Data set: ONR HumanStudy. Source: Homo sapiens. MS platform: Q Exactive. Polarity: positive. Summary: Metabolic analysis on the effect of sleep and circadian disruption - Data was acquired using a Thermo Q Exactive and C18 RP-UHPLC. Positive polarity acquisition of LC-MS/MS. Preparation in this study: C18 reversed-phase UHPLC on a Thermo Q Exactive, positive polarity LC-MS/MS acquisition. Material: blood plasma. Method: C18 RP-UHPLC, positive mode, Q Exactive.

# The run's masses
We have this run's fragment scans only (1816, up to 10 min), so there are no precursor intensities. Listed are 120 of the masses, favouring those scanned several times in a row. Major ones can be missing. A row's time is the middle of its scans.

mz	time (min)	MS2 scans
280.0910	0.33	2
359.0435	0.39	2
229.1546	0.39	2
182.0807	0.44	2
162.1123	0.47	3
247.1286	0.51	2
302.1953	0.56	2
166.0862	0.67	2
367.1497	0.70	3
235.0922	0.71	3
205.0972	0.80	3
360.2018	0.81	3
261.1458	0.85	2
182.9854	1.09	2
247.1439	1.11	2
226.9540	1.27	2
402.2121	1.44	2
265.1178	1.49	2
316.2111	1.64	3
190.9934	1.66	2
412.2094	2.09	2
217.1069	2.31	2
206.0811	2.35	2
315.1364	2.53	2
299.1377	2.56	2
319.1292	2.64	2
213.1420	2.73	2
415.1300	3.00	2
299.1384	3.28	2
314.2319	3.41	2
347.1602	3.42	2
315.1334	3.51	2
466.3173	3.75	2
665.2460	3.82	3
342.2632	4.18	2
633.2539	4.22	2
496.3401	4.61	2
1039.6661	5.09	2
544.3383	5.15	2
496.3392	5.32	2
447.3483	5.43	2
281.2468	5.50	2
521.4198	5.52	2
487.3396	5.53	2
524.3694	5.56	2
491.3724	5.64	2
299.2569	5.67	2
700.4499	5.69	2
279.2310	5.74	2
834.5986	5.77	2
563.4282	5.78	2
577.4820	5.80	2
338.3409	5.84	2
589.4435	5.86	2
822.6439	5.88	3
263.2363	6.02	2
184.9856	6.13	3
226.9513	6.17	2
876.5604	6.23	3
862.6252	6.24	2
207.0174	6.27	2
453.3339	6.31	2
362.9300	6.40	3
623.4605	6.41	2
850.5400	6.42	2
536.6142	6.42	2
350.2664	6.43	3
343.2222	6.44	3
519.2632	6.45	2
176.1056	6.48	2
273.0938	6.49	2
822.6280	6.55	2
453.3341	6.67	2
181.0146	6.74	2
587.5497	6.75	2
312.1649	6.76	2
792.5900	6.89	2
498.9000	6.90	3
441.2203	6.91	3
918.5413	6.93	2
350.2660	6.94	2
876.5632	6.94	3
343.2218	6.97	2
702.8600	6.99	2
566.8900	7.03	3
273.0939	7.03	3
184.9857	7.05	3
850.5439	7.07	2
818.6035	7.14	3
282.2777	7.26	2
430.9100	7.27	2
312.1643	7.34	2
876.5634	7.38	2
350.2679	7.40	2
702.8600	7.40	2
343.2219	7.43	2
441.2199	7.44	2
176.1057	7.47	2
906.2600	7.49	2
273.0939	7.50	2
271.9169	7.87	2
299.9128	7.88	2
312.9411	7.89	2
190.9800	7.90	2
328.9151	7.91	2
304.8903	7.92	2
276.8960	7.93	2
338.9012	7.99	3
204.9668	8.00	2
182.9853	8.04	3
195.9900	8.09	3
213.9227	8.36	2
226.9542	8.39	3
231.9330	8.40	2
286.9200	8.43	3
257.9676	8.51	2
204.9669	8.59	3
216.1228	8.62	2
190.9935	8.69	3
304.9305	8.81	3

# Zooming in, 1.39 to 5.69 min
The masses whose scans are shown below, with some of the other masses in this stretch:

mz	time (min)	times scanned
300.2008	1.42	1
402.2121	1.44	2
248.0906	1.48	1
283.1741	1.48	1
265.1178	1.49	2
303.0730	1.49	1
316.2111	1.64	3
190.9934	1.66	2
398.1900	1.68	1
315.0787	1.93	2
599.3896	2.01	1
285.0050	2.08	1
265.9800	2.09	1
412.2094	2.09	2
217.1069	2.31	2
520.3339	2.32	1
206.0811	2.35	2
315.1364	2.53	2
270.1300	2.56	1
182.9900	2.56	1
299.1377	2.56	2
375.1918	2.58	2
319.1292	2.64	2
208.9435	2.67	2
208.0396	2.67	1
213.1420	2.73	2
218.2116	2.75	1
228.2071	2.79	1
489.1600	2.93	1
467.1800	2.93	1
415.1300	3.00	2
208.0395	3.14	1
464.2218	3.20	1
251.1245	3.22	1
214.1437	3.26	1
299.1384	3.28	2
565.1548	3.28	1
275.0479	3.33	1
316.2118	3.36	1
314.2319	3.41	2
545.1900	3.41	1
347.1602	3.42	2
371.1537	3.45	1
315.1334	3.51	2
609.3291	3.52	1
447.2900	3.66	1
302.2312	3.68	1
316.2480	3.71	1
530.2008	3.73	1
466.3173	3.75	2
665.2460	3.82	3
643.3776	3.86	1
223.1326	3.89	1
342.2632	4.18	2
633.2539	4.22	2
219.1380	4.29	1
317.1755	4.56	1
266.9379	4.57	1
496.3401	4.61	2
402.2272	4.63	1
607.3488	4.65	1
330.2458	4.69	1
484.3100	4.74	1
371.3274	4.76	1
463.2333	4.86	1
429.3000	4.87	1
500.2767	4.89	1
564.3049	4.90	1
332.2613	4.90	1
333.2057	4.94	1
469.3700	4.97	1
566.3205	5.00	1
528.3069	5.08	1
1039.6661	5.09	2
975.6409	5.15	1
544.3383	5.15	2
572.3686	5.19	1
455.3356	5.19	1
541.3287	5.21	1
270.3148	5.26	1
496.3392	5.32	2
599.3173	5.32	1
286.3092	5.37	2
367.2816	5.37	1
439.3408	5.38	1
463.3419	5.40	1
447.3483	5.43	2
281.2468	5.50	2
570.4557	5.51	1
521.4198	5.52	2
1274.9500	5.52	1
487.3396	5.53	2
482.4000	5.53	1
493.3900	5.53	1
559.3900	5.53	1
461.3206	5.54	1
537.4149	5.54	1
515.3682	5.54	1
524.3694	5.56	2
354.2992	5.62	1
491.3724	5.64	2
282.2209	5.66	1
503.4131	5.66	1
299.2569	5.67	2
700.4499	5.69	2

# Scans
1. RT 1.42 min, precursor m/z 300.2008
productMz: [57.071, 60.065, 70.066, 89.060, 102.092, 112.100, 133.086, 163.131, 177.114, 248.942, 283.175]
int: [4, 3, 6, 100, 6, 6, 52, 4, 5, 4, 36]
C12H26O7, seen as [M+NH4]+; assigned to Hexaethylene glycol, OCCOCCOCCOCCOCCOCCO.
Fragment ions:
57.071 = C4H9+
89.060 = C4H9O2+ (piece *CCOCCO)
133.086 = C6H13O3+ (piece *CCOCCOCCO)
283.175 = C12H27O7+ (loss of NH3)
Ranked candidates for C12H26O7 [M+NH4]+:
92% Hexaethylene glycol, OCCOCCOCCOCCOCCOCCO
8% none of these

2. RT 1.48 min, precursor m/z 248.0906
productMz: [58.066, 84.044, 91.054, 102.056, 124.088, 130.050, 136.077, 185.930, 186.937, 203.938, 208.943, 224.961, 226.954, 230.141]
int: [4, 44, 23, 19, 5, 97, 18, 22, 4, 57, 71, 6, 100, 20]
Ion formula probably C13H14NO4+. Much of the strong signal is not assigned to this ion.

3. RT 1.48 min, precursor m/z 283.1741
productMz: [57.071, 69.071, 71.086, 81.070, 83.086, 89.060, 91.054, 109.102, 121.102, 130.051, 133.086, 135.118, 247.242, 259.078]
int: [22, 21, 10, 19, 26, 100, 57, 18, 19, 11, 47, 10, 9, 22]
Comes out with scan 1, and together they fit one molecule, C12H26O7, as [M+NH4]+ there and [M+H]+ here. [M+H]+ of C12H26O7; best candidate, uncertain: Hexaethylene glycol, OCCOCCOCCOCCOCCOCCO.
Fragment ions:
57.071 = C4H9+
69.071 = C5H9+
71.086 = C5H11+
81.070 = C6H9+
83.086 = C6H11+
89.060 = C4H9O2+ (loss of C8H18O5)
91.054 = C7H7+
121.102 = C9H13+
133.086 = C6H13O3+ (loss of C6H14O4)
135.118 = C10H15+
Ranked candidates for C12H26O7 [M+H]+:
58% Hexaethylene glycol, OCCOCCOCCOCCOCCOCCO
42% none of these

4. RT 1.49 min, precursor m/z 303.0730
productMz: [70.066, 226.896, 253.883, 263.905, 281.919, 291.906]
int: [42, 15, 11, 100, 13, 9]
Ion formula probably C13H16KN2O4+. Another ion of the same compound would help confirm this. Much of the strong signal is not assigned to this ion.

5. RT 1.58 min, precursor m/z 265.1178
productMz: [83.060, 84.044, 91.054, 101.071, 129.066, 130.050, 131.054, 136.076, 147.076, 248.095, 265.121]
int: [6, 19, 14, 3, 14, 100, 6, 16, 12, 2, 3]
C13H16N2O4, seen as [M+H]+. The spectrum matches Phenylacetylglutamine, NC(=O)CCC(NC(=O)Cc1ccccc1)C(=O)O (MSI level 2).
Fragment ions:
83.060 = C4H7N2+ (loss of C9H10O4)
84.044 = C4H6NO+ (loss of C9H11NO3)
91.054 = C7H7+ benzyl/tropylium
101.071 = C4H9N2O+ (loss of C9H8O3)
129.066 = C5H9N2O2+ (loss of C8H8O2)
130.050 = C5H8NO3+ (piece *C(CCC(N)=O)C(=O)O)
136.076 = C8H10NO+ (piece *NC(=O)Cc1ccccc1)
147.076 = C5H11N2O3+ (piece *NC(CCC(N)=O)C(=O)O)
265.121 = C13H17N2O4+ precursor

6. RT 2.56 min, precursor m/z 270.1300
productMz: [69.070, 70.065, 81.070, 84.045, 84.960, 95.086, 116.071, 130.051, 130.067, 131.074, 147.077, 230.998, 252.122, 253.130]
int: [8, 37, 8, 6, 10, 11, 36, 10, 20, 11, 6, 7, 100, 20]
Ion formula probably C11H21NNaO5+. Another ion of the same compound would help confirm this.

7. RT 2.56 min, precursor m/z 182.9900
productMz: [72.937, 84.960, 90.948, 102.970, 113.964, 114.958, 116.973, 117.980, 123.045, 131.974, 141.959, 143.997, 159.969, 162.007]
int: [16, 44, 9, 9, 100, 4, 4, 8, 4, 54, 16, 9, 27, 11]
Reads as inorganic or metal-containing ion.

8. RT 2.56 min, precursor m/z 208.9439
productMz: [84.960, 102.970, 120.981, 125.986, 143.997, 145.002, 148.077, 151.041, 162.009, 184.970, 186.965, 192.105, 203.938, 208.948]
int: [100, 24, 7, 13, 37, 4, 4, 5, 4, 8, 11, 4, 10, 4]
Reads as inorganic or metal-containing ion.

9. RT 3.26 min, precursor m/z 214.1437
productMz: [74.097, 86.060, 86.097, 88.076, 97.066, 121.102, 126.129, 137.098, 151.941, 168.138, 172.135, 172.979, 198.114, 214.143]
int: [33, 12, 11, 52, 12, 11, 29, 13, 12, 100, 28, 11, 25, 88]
C11H20NO3+; most likely C11H19NO3 as [M+H]+. No structure assigned.
Fragment ions:
74.097 = C4H12N+ (loss of C7H8O3)
86.060 = C4H8NO+ (loss of C7H12O2)
86.097 = C5H12N+ (loss of C6H8O3)
88.076 = C4H10NO+ (loss of C7H10O2)
97.066 = C6H9O+ (loss of C5H11NO2)
121.102 = C9H13+ (loss of C2H7NO3)
168.138 = C10H18NO+ (loss of CH2O2)
214.143 = C11H20NO3+ precursor

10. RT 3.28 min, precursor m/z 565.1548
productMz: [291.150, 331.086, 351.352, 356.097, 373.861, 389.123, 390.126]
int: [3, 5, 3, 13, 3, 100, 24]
C26H29O14+; most likely C26H28O14 as [M+H]+. No structure assigned. Likely class: Flavonoids.
Fragment ions:
331.086 = C10H19O12+
389.123 = C20H21O8+ (loss of C6H8O6)

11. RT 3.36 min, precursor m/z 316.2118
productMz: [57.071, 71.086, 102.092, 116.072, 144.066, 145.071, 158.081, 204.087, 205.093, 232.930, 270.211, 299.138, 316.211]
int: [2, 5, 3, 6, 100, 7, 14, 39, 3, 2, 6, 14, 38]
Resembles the [M+H]+ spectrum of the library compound (CCCCCC(CC)NC(CCCC(=O)O)C(=O)O, m/z 274.2013); the precursor differs by +C2H2O. That gives C16H29NO5 ([M+H]+). The link is tentative.
Fragment ions:
57.071 = C4H9+
71.086 = C5H11+
144.066 = C6H10NO3+ (loss of C10H20O2)
158.081 = C7H12NO3+ (loss of C9H18O2)
204.087 = C8H14NO5+ (loss of C8H16)
316.211 = C16H30NO5+ precursor

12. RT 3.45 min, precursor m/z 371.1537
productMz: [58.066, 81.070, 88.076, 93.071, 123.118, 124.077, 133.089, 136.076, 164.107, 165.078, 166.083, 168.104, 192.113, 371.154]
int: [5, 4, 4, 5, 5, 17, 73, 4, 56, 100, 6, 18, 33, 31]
Ion formula probably C19H23N4O2S+.
Fragment ions:
58.066 = C3H8N+
81.070 = C6H9+
88.076 = C4H10NO+
93.071 = C7H9+
123.118 = C9H15+
136.076 = C8H10NO+
164.107 = C10H14NO+
165.078 = C9H11NO2+•
192.113 = C10H14N3O+ (loss of C9H9NOS)
371.154 = C19H23N4O2S+ precursor

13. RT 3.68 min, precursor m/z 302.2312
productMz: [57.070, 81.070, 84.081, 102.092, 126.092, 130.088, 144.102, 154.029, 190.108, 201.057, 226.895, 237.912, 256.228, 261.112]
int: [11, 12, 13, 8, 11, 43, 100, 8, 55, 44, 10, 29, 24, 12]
C16H32NO4+; most likely C16H31NO4 as [M+H]+. No structure assigned. Likely class: Carboxylic acids and derivatives.
Fragment ions:
57.070 = C4H9+
81.070 = C6H9+
84.081 = C5H10N+
102.092 = C5H12NO+
126.092 = C7H12NO+ (loss of C9H20O3)
144.102 = C7H14NO2+ (loss of C9H18O2)
190.108 = C8H16NO4+ (loss of C8H16)
256.228 = C15H30NO2+ (loss of CH2O2)

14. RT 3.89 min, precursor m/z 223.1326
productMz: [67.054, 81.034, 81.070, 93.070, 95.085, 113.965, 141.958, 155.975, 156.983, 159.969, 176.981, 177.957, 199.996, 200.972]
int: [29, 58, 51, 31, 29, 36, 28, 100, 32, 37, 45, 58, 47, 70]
Ion formula C13H19O3+; adduct and structure open. This scan alone may not settle the call. Much of the strong signal is not assigned to this ion.

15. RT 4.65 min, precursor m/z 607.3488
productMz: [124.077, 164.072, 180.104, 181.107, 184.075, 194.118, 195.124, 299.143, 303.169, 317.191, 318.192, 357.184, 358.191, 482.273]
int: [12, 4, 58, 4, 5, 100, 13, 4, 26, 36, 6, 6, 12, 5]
C34H47N4O6+; most likely C34H46N4O6 as [M+H]+. No structure assigned. Likely class: Tetrapyrroles and derivatives.
Fragment ions:
184.075 = C12H10NO+
194.118 = C11H16NO2+
303.169 = C17H23N2O3+
317.191 = C23H25O+
357.184 = C25H25O2+
358.191 = C23H24N3O+

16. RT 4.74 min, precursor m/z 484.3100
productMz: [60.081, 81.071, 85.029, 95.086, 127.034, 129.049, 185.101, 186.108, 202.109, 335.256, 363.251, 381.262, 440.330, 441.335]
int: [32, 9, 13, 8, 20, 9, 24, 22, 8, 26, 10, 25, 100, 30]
Small ions: 95.086 C7H11+, 85.029 C4H5O2+, 81.071 C6H9+, 60.081 C3H10N+. No formula scored well. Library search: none.

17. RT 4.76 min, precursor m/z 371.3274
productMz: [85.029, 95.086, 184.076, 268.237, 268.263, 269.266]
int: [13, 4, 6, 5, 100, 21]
Ion formula C21H43N2O3+; adduct and structure open.
Fragment ions:
85.029 = C4H5O2+
268.263 = C17H34NO+ (loss of C4H9NO2)

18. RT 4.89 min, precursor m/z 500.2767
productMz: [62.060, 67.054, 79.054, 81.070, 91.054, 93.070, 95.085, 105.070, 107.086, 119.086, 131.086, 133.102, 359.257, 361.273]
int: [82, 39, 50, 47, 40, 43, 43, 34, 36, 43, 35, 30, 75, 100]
Ion formula C25H43NO7P+; adduct and structure open. Likely class: Glycerophospholipids.
Fragment ions:
62.060 = C2H8NO+
67.054 = C5H7+
79.054 = C6H7+
81.070 = C6H9+
91.054 = C7H7+
93.070 = C7H9+
95.085 = C7H11+
105.070 = C8H9+
107.086 = C8H11+
119.086 = C9H11+
131.086 = C10H11+
133.102 = C10H13+
359.257 = C23H35O3+ (loss of C2H8NO4P)
361.273 = C23H37O3+ (loss of C2H6NO4P)

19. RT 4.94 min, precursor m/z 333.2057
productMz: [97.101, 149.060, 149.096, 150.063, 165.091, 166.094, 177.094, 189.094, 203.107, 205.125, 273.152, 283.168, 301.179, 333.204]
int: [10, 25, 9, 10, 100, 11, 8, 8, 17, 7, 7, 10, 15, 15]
C20H29O4+; most likely C20H28O4 as [M+H]+. No structure assigned.
Fragment ions:
97.101 = C7H13+
149.060 = C9H9O2+ (loss of C11H20O2)
149.096 = C10H13O+ (loss of C10H16O3)
165.091 = C10H13O2+ (loss of C10H16O2)
203.107 = C13H15O2+ (loss of C7H14O2)
283.168 = C19H23O2+
301.179 = C19H25O3+ (loss of CH4O)
333.204 = C20H29O4+ precursor

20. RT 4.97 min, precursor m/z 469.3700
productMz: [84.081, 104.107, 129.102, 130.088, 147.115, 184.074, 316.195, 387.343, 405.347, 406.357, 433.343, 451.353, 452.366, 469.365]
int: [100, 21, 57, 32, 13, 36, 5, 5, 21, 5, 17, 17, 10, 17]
Small ions: 104.107 C5H14NO+, 84.081 C5H10N+. No formula scored well. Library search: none.

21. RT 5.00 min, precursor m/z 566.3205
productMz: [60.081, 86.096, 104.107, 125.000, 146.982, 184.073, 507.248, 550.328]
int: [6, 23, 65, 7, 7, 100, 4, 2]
Ion formula C28H50NNaO7P+; adduct and structure open.
Fragment ions:
60.081 = C3H10N+
86.096 = C5H12N+
104.107 = C5H14NO+
146.982 = C2H5NaO4P+
507.248 = C25H41NaO7P+ (loss of C3H9N)

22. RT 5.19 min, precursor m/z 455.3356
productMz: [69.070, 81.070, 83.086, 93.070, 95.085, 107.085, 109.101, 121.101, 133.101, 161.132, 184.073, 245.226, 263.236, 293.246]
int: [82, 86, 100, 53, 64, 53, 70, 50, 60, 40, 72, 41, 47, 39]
Ion C26H47O6+; neutral C26H46O6, RDBE 4; structure open.
Fragment ions:
69.070 = C5H9+
81.070 = C6H9+
83.086 = C6H11+
93.070 = C7H9+
95.085 = C7H11+
107.085 = C8H11+
109.101 = C8H13+
121.101 = C9H13+
133.101 = C10H13+
161.132 = C12H17+
245.226 = C18H29+
263.236 = C18H31O+ (loss of C8H16O5)
293.246 = C19H33O2+ (loss of C7H14O4)

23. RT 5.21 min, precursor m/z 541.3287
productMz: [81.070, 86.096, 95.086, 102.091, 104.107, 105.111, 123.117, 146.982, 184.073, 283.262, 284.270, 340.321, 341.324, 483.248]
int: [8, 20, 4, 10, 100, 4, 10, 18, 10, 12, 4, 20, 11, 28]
Small ions: 123.117 C9H15+, 104.107 C5H14NO+, 86.096 C5H12N+, 81.070 C6H9+. No formula scored well. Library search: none.

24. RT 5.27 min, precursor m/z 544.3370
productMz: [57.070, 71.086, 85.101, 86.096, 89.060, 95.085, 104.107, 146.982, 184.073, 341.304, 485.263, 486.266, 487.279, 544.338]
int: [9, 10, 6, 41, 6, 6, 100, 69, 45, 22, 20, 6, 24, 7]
C26H52NNaO7P+; most likely C26H52NO7P as [M+Na]+. No structure assigned.
Fragment ions:
57.070 = C4H9+
71.086 = C5H11+
85.101 = C6H13+
86.096 = C5H12N+
95.085 = C7H11+
104.107 = C5H14NO+
146.982 = C2H5NaO4P+
341.304 = C21H41O3+
485.263 = C23H43NaO7P+ (loss of C3H9N)
487.279 = C23H45NaO7P+ (loss of C3H7N)
544.338 = C26H52NNaO7P+ precursor

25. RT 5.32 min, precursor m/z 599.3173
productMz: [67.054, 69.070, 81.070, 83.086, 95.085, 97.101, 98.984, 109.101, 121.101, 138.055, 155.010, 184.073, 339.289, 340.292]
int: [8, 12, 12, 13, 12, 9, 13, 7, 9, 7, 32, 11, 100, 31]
Lipid LPI 18:1 (C27H51O12P, [M+H]+); chains and positions are not fixed.
Fragment ions:
67.054 = C5H7+
69.070 = C5H9+
81.070 = C6H9+
83.086 = C6H11+
95.085 = C7H11+
97.101 = C7H13+
98.984 = H4O4P+
109.101 = C8H13+
121.101 = C9H13+
155.010 = C3H8O5P+
339.289 = C21H39O3+

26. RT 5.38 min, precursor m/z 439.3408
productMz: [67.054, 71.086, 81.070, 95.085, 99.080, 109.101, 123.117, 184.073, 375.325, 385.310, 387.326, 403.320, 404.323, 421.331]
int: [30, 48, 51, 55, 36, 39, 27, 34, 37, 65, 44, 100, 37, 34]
Ion C26H47O5+; neutral C26H46O5, RDBE 4; structure open.
Fragment ions:
67.054 = C5H7+
71.086 = C5H11+
81.070 = C6H9+
95.085 = C7H11+
99.080 = C6H11O+
109.101 = C8H13+
123.117 = C9H15+
375.325 = C25H43O2+ (loss of CH2O2 + H2O)
385.310 = C26H41O2+ (loss of 3 H2O)
403.320 = C26H43O3+ (loss of 2 H2O)
421.331 = C26H45O4+ (loss of H2O)

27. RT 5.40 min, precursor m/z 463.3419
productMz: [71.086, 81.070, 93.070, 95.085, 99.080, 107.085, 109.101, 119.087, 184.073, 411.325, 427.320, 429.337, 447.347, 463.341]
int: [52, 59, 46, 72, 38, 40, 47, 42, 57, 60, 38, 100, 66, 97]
Formula only (level 4): ion C28H47O5+; adduct uncertain.
Fragment ions:
71.086 = C5H11+
81.070 = C6H9+
93.070 = C7H9+
95.085 = C7H11+
99.080 = C6H11O+
107.085 = C8H11+
109.101 = C8H13+
427.320 = C28H43O3+ (loss of 2 H2O)
463.341 = C28H47O5+ precursor

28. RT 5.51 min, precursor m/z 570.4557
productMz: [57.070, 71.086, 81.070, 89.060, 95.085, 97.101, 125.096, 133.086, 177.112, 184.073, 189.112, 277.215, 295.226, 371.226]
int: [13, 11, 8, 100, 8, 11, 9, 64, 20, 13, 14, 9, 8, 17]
C29H64NO9+; most likely C29H60O9 as [M+NH4]+. No structure assigned.
Fragment ions:
57.070 = C4H9+
71.086 = C5H11+
81.070 = C6H9+
89.060 = C4H9O2+
95.085 = C7H11+
97.101 = C7H13+
125.096 = C8H13O+
133.086 = C6H13O3+
177.112 = C8H17O4+
189.112 = C9H17O4+
277.215 = C18H29O2+
295.226 = C18H31O3+
371.226 = C16H35O9+ (loss of C13H29N)
Ranked candidates for C29H60O9 [M+NH4]+:
26% CCCCCCCCCCCC(C)OCCOCCOCCOCCOCCOCCOCCOCCO
14% CCCCCCCCCCCCCOCCOCCOCCOCCOCCOCCOCCOCCO
4% CCCCCCCCCCC(CC)OCCOCCOCCOCCOCCOCCOCCOCCO (in silico)
3% CCCCCCC(CCCCCC)OCCOCCOCCOCCOCCOCCOCCOCCO (in silico)
53% none of these

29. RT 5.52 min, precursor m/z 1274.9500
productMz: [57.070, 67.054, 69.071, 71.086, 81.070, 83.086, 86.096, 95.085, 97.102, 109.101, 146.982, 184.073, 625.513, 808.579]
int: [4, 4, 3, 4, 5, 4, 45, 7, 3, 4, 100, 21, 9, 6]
Small ions: 95.085 C7H11+, 86.096 C5H12N+, 81.070 C6H9+. No formula scored well. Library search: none.

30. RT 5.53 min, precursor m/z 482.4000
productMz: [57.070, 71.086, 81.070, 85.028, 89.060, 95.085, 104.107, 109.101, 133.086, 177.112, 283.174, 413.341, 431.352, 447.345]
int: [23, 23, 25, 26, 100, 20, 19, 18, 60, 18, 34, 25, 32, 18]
Small ions: 109.101 C8H13+, 104.107 C5H14NO+, 95.085 C7H11+, 89.060 C4H9O2+, 85.028 C4H5O2+, 81.070 C6H9+, 71.086 C5H11+, 57.070 C4H9+. No formula scored well. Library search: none.

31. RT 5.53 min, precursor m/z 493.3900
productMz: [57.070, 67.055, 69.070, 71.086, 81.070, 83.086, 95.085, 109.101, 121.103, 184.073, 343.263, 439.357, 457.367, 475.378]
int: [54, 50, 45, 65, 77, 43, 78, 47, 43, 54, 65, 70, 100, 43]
Mass differences fit H2O to 475.378, 2 H2O to 457.367, 3 H2O to 439.357. Small ions: 109.101 C8H13+, 95.085 C7H11+, 83.086 C6H11+, 81.070 C6H9+, 71.086 C5H11+, 69.070 C5H9+, 67.055 C5H7+, 57.070 C4H9+. No formula scored well. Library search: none.

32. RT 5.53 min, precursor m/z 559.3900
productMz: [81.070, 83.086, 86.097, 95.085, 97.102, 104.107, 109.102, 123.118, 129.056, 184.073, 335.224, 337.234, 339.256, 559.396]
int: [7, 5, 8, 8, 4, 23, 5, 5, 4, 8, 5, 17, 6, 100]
Small ions: 109.102 C8H13+, 104.107 C5H14NO+, 97.102 C7H13+, 95.085 C7H11+, 86.097 C5H12N+, 83.086 C6H11+, 81.070 C6H9+. No formula scored well. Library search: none.

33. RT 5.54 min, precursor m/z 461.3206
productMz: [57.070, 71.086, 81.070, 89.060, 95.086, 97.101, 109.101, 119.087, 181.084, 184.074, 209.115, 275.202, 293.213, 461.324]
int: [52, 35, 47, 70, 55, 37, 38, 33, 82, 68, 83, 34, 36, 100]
Small ions: 109.101 C8H13+, 97.101 C7H13+, 95.086 C7H11+, 89.060 C4H9O2+, 81.070 C6H9+, 71.086 C5H11+, 57.070 C4H9+. No formula scored well. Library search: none.

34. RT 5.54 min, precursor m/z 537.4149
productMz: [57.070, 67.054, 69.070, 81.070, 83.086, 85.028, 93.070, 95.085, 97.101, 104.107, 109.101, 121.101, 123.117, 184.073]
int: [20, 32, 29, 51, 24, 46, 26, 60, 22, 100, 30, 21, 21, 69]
Small ions: 123.117 C9H15+, 121.101 C9H13+, 109.101 C8H13+, 104.107 C5H14NO+, 97.101 C7H13+, 95.085 C7H11+, 93.070 C7H9+, 85.028 C4H5O2+, 83.086 C6H11+, 81.070 C6H9+, 69.070 C5H9+, 67.054 C5H7+, 57.070 C4H9+. No formula scored well. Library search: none.

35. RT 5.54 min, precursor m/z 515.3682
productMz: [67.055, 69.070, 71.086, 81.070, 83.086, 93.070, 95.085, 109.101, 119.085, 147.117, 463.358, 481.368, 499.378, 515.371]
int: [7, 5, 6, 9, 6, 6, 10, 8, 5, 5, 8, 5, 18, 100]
Ion formula probably C32H51O5+.
Fragment ions:
67.055 = C5H7+
69.070 = C5H9+
71.086 = C5H11+
81.070 = C6H9+
83.086 = C6H11+
93.070 = C7H9+
95.085 = C7H11+
109.101 = C8H13+
119.085 = C9H11+
147.117 = C11H15+
515.371 = C32H51O5+ precursor

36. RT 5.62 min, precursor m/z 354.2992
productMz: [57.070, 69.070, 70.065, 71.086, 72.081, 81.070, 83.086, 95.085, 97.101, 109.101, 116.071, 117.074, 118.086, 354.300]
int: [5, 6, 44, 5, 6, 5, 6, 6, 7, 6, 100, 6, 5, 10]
Ion formula C21H40NO3+; adduct and structure open.
Fragment ions:
57.070 = C4H9+
69.070 = C5H9+
70.065 = C4H8N+
71.086 = C5H11+
72.081 = C4H10N+
81.070 = C6H9+
83.086 = C6H11+
95.085 = C7H11+
97.101 = C7H13+
109.101 = C8H13+
116.071 = C5H10NO2+
118.086 = C5H12NO2+
354.300 = C21H40NO3+ precursor

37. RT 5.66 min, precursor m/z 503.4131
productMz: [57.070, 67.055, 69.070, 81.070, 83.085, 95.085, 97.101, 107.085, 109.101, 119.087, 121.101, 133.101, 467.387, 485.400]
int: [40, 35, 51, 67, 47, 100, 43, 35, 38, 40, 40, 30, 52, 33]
Ion formula C32H55O4+; adduct and structure open.
Fragment ions:
57.070 = C4H9+
67.055 = C5H7+
69.070 = C5H9+
81.070 = C6H9+
83.085 = C6H11+
95.085 = C7H11+
97.101 = C7H13+
107.085 = C8H11+
109.101 = C8H13+
121.101 = C9H13+
133.101 = C10H13+
467.387 = C32H51O2+ (loss of 2 H2O)
485.400 = C32H53O3+ (loss of H2O)

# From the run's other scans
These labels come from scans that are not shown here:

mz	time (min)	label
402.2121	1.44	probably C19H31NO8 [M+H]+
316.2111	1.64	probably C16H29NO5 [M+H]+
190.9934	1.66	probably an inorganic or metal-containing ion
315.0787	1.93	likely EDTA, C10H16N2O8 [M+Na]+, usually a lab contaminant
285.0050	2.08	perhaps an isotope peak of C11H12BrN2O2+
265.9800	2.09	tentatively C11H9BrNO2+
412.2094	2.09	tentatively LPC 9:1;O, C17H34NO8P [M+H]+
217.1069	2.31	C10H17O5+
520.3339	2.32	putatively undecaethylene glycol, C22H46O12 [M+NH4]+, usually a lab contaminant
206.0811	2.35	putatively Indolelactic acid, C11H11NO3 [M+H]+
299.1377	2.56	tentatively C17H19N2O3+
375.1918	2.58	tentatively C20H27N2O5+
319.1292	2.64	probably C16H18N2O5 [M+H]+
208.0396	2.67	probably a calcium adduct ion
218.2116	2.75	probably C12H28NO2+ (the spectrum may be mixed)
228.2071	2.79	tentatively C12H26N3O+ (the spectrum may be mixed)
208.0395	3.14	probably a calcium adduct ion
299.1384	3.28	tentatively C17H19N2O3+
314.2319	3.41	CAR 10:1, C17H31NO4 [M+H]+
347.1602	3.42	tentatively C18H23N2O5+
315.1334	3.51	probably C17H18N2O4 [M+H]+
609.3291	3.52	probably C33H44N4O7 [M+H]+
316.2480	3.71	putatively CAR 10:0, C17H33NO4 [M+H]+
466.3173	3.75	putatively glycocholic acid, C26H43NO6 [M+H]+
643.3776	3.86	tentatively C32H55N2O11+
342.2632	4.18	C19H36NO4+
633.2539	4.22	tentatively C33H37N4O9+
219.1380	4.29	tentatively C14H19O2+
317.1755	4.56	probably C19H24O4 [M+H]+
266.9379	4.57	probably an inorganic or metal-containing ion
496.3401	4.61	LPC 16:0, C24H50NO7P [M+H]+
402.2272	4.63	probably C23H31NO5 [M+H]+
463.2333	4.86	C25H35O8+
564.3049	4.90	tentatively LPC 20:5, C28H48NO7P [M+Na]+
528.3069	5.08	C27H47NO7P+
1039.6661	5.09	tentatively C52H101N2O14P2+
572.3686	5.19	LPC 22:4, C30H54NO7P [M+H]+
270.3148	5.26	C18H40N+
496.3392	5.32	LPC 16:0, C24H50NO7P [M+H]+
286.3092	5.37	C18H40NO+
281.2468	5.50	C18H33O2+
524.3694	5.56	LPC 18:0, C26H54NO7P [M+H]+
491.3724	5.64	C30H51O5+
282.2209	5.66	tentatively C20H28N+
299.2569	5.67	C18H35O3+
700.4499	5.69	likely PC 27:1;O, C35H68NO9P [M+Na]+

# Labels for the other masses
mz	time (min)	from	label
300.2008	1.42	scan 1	Hexaethylene glycol, C12H26O7 [M+NH4]+, usually a lab contaminant
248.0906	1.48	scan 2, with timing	probably [M+H-NH3]+ of the molecule that gives 265.1178 (putatively Phenylacetylglutamine)
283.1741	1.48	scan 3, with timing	probably [M+H]+ of the molecule that gives 300.2008 (Hexaethylene glycol), usually a lab contaminant
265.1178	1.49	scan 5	putatively Phenylacetylglutamine, C13H16N2O4 [M+H]+
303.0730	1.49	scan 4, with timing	probably [M+K]+ of the molecule that gives 265.1178 (putatively Phenylacetylglutamine)
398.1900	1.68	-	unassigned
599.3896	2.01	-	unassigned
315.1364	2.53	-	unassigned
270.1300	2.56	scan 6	tentatively C11H21NNaO5+
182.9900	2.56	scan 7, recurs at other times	probably an inorganic or metal-containing ion (perhaps background, or a peak's tail)
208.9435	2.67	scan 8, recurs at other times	probably an inorganic or metal-containing ion (perhaps background, or a peak's tail)
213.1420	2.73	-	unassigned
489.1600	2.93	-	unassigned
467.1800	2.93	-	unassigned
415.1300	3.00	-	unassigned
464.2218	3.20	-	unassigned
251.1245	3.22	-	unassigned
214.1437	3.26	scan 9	probably C11H19NO3 [M+H]+
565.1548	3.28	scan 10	probably C26H28O14 [M+H]+
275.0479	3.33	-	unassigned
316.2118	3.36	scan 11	probably C16H29NO5 [M+H]+
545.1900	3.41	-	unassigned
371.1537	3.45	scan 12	tentatively C19H23N4O2S+
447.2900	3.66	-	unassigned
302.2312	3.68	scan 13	probably C16H31NO4 [M+H]+
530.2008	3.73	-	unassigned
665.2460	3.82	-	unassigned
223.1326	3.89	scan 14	probably C13H19O3+ (the spectrum may be mixed)
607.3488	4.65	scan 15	probably C34H46N4O6 [M+H]+
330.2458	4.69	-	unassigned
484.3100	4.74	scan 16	unassigned
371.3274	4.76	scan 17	C21H43N2O3+
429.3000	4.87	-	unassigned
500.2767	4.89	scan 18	C25H43NO7P+
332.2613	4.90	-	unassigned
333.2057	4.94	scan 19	probably C20H28O4 [M+H]+
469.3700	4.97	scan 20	unassigned
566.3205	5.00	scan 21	C28H50NNaO7P+
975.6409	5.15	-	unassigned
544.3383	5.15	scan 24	probably C26H52NO7P [M+Na]+
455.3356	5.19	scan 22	C26H47O6+
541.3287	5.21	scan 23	unassigned
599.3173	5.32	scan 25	LPI 18:1, C27H51O12P [M+H]+
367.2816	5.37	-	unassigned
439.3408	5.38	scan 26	C26H47O5+
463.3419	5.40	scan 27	C28H47O5+
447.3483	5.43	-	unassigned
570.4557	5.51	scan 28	probably C29H60O9 [M+NH4]+
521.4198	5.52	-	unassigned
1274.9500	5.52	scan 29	unassigned
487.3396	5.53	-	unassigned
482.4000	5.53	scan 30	unassigned
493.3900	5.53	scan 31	unassigned
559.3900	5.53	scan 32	unassigned
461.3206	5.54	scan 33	unassigned
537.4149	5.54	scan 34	unassigned
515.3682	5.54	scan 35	tentatively C32H51O5+
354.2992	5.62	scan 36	C21H40NO3+
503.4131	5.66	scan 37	C32H55O4+

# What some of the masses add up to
- At 1.42 min, 2 masses probably come from one molecule, Hexaethylene glycol (C12H26O7), usually a lab contaminant: 300.2008 [M+NH4]+ and 283.1741 [M+H]+.
- At 1.49 min, 3 masses probably come from one molecule, putatively Phenylacetylglutamine (C13H16N2O4): 265.1178 [M+H]+, 303.0730 [M+K]+ and 248.0906 [M+H-NH3]+.